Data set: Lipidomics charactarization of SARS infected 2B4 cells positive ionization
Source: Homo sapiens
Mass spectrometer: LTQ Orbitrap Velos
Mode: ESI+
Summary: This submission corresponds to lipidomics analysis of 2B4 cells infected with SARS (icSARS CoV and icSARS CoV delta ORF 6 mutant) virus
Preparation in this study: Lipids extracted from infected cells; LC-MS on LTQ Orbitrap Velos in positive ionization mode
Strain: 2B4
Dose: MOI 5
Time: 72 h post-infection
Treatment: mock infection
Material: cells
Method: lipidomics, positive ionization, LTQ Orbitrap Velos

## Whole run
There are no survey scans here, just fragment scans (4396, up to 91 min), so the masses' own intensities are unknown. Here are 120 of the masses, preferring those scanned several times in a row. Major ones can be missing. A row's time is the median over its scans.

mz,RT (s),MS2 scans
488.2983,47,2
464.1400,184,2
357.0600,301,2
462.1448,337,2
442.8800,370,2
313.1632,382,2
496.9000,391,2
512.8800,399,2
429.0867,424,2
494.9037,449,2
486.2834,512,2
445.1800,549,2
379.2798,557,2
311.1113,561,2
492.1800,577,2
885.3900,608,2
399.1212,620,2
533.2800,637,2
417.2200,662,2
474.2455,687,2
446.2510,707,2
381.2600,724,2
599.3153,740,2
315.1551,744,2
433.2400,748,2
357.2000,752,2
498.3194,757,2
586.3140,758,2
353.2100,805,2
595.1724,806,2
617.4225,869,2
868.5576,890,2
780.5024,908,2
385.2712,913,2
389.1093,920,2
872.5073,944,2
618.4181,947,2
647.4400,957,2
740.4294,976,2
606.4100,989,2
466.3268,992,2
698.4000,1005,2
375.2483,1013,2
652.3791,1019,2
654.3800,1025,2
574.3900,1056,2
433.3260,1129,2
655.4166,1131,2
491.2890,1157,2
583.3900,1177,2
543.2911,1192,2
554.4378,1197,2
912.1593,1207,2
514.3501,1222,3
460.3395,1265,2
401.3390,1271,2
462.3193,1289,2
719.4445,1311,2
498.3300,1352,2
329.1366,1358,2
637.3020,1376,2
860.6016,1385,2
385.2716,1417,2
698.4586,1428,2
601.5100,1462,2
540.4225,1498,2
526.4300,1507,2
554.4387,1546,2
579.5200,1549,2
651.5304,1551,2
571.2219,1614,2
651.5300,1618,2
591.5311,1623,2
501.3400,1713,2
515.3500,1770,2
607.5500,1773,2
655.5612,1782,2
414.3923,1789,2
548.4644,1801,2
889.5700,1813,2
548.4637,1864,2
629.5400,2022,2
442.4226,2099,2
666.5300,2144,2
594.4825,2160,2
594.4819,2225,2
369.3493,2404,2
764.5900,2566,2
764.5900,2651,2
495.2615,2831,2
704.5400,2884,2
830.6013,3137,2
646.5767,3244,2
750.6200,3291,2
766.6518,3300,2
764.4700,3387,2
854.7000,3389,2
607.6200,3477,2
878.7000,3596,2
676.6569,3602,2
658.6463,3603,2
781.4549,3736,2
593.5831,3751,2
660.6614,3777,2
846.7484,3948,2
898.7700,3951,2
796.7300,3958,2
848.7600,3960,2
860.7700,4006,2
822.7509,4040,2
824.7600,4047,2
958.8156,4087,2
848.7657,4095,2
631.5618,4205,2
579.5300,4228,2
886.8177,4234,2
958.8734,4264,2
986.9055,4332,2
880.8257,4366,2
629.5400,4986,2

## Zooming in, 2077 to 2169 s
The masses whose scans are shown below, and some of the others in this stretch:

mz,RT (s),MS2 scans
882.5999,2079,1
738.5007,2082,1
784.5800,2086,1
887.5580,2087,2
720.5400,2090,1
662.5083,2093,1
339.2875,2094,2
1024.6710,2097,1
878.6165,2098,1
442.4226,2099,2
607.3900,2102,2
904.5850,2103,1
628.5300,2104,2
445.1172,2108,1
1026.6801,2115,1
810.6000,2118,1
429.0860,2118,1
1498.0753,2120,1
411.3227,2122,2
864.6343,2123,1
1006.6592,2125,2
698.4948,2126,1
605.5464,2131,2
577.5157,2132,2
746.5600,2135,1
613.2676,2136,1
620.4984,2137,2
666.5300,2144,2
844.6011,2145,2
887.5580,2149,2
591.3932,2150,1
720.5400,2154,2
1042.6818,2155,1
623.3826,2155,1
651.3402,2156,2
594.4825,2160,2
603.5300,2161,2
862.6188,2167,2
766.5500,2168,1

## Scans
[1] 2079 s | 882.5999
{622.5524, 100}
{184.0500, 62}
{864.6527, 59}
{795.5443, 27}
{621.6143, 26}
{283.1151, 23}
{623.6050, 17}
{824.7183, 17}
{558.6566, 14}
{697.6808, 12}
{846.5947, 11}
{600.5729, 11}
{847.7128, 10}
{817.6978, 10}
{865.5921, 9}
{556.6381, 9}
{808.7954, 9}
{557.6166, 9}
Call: Ion formula probably C52H85NO8P+. A better scan would help confirm this.

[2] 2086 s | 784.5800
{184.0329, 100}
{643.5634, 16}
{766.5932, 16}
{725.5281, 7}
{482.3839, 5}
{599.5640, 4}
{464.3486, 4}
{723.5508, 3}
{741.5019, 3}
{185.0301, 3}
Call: Ion formula probably C44H83NO8P+. A better scan would help confirm this.

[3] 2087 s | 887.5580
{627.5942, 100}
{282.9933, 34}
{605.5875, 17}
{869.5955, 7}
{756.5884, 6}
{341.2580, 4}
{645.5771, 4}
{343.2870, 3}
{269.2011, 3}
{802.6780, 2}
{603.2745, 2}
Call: Likely formula C45H85O13P ([M+Na]+, ion C45H85NaO13P+). (p = 0.93) Likely class: Glycerophospholipids. A better scan would help confirm this.

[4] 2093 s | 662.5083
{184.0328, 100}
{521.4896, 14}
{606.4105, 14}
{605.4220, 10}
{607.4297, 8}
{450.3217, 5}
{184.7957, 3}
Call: Ion formula probably C36H73NO7P+. A better scan would help confirm this.

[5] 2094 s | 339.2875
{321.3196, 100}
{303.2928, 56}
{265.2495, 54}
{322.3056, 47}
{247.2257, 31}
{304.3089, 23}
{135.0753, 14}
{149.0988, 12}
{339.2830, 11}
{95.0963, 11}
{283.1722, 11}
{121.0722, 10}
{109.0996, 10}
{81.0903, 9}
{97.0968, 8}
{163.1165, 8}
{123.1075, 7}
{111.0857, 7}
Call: Ion formula C21H39O3+; adduct and structure open. A better scan would help confirm this. Much of the strong signal is not assigned to this ion.

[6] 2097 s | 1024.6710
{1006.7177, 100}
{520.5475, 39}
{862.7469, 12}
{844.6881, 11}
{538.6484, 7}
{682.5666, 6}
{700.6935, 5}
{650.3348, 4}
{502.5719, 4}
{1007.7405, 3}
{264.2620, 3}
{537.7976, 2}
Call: Ion formula probably C52H98NO18+. A better scan would help confirm this. Much of the strong signal is not assigned to this ion.

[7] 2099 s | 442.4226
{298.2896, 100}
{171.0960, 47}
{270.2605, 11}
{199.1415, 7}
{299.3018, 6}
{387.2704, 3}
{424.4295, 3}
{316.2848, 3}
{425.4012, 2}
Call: Ion formula C27H56NO3+; adduct and structure open. A better scan would help confirm this. Much of the strong signal is not assigned to this ion.

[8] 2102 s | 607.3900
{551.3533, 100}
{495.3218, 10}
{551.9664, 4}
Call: Ion formula probably C38H56O4P+. A better scan would help confirm this. Much of the strong signal is not assigned to this ion.

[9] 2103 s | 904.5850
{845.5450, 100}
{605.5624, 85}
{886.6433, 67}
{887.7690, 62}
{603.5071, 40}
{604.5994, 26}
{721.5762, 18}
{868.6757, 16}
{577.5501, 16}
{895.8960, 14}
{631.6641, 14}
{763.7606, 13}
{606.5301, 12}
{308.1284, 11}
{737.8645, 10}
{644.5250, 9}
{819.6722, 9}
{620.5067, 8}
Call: Ion formula probably C47H87NO13P+.

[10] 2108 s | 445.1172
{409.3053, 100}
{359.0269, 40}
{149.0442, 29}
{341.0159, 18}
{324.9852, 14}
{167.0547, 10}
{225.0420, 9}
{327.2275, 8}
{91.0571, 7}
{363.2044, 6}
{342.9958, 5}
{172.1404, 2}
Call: Reads as siloxane background ion. (p = 0.95)

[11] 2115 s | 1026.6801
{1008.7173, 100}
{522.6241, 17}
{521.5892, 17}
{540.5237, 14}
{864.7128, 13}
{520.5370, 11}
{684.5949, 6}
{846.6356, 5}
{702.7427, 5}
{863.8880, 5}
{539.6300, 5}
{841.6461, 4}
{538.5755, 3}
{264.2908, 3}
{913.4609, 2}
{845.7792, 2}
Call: Ion formula probably C52H98NO18+. The selected precursor is its M+2 isotope peak.

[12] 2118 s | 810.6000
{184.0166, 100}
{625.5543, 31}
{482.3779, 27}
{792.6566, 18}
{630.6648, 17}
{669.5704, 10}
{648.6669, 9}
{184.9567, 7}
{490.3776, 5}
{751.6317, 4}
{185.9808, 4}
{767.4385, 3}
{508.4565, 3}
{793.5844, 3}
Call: Ion formula probably C46H85NO8P+. A better scan would help confirm this.

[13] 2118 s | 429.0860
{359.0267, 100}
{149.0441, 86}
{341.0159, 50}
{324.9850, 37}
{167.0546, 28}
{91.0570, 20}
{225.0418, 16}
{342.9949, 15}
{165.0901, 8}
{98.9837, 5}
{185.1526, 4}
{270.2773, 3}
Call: Reads as siloxane background ion. (p = 0.95)

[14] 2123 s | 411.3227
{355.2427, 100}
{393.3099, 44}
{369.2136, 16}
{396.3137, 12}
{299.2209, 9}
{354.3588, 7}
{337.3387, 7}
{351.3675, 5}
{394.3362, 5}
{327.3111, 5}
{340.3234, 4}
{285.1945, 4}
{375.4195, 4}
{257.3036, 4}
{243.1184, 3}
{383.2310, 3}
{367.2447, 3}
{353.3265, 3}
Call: Ion formula probably C28H43O2+. A better scan would help confirm this.

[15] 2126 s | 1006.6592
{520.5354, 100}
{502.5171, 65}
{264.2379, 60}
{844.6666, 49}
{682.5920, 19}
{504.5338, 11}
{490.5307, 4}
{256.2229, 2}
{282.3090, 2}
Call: Ion formula C52H96NO17+; adduct and structure open. A better scan would help confirm this. Much of the strong signal is not assigned to this ion.

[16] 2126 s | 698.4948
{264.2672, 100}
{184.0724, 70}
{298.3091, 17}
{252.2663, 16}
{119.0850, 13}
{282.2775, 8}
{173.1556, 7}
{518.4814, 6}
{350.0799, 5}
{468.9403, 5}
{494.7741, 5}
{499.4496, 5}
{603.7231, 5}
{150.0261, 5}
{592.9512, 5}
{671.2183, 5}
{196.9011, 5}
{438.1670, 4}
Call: Fragments with one fitting formula: 119.0850 C9H11+. Candidate ion formulas, none certain: C42H68NO7+, score 0.46.

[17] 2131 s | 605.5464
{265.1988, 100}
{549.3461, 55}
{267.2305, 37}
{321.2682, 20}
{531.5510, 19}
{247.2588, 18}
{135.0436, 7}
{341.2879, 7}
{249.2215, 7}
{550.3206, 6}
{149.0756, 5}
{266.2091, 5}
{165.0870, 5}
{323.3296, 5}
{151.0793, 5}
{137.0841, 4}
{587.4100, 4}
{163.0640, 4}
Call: Ion formula probably C39H73O4+. A better scan would help confirm this.

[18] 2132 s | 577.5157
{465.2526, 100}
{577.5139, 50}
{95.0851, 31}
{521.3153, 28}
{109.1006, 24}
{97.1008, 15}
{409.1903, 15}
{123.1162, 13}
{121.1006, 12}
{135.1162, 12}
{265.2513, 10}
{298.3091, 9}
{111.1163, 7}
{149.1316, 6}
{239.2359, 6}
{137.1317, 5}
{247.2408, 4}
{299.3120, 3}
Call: Ion formula probably C37H69O4+.

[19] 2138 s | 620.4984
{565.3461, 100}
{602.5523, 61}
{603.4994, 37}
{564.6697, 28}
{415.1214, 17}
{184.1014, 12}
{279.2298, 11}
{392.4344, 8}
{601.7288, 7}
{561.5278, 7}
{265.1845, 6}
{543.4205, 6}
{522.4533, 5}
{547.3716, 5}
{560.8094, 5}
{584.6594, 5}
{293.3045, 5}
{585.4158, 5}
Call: Ion formula C34H71NO6P+; adduct and structure open. A better scan would help confirm this.

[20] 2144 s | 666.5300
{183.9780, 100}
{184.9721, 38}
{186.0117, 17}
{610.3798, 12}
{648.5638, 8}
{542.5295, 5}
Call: Reads as inorganic or metal-containing ion. (p = 0.65)

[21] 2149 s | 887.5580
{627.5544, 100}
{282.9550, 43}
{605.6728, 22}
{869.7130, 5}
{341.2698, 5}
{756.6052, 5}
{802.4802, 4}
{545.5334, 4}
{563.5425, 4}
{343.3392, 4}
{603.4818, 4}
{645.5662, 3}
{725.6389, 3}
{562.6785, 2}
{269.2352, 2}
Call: Likely formula C45H85O13P ([M+Na]+, ion C45H85NaO13P+). (p = 0.93). Likely class: Glycerophospholipids. A better scan would help confirm this.
Annotated peaks:
  627.5544 = C38H75O6+

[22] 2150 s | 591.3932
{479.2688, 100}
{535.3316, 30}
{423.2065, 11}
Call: Likely formula C38H55O3P ([M+H]+, ion C38H56O3P+). (p = 0.82). Likely class: Benzene and substituted derivatives.
Ranked candidates for C38H55O3P [M+H]+:
  0.12 (4-tert-butylphenyl) bis(2,4-ditert-butylphenyl) phosphite, CC(C)(C)c1ccc(OP(Oc2ccc(C(C)(C)C)cc2C(C)(C)C)Oc2ccc(C(C)(C)C)cc2C(C)(C)C)cc1
  0.88 none of these
Annotated peaks:
  423.2065 = C26H32O3P+
  479.2688 = C30H40O3P+
  535.3316 = C34H48O3P+

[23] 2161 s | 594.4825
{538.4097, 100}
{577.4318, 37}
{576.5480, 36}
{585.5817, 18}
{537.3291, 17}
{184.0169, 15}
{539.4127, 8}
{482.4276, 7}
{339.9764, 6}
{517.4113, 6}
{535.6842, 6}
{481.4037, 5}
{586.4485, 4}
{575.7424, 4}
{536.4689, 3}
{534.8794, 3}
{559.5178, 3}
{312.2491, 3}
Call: Ion formula C32H69NO6P+; adduct and structure open. A better scan would help confirm this. Much of the strong signal is not assigned to this ion.

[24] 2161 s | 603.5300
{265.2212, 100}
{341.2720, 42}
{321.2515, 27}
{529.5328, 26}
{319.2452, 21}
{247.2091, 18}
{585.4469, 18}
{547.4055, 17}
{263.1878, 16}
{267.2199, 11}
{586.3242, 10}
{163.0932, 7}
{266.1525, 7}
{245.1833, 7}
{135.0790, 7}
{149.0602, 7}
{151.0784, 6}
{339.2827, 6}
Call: Ion formula probably C39H71O4+. A better scan would help confirm this.

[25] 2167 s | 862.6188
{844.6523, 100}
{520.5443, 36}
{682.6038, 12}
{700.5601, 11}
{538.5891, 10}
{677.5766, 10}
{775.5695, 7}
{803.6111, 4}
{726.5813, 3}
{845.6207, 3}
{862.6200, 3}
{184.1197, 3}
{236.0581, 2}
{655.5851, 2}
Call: Ion formula probably C46H88NO13+. A better scan would help confirm this. Much of the strong signal is not assigned to this ion.

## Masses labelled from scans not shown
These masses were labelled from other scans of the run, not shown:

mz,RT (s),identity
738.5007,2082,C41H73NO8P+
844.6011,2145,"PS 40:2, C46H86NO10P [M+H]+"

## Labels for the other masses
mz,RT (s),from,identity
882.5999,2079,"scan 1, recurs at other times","tentatively C52H85NO8P+ (perhaps background, or a peak's tail)"
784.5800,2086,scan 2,tentatively C44H83NO8P+
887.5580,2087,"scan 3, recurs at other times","probably C45H85O13P [M+Na]+ (perhaps background, or a peak's tail)"
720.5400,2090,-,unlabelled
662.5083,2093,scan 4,tentatively C36H73NO7P+
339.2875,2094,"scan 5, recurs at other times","probably C21H39O3+ (the spectrum may be mixed) (perhaps background, or a peak's tail)"
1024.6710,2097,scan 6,tentatively C52H98NO18+ (the spectrum may be mixed)
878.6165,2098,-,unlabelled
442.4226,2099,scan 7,probably C27H56NO3+ (the spectrum may be mixed)
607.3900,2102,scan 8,tentatively C38H56O4P+ (the spectrum may be mixed)
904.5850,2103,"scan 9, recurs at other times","tentatively C47H87NO13P+ (perhaps background, or a peak's tail)"
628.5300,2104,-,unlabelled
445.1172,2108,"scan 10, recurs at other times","probably a siloxane background ion (perhaps background, or a peak's tail)"
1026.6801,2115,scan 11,perhaps an isotope peak of C52H98NO18+
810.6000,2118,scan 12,tentatively C46H85NO8P+
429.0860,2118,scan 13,probably a siloxane background ion
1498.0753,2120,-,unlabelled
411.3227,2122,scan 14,tentatively C28H43O2+
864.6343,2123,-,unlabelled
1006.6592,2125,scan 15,probably C52H96NO17+ (the spectrum may be mixed)
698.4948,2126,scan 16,unlabelled
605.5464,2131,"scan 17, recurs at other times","tentatively C39H73O4+ (perhaps background, or a peak's tail)"
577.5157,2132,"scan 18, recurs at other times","tentatively C37H69O4+ (perhaps background, or a peak's tail)"
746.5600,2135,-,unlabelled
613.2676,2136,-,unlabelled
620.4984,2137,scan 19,probably C34H71NO6P+
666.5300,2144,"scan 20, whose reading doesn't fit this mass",unlabelled
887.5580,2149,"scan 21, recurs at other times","probably C45H85O13P [M+Na]+ (perhaps background, or a peak's tail)"
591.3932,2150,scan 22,probably C38H55O3P [M+H]+
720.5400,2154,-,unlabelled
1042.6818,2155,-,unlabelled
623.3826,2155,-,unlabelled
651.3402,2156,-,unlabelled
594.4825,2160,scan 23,probably C32H69NO6P+ (the spectrum may be mixed)
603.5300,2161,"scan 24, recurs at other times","tentatively C39H71O4+ (perhaps background, or a peak's tail)"
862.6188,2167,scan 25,tentatively C46H88NO13+ (the spectrum may be mixed)
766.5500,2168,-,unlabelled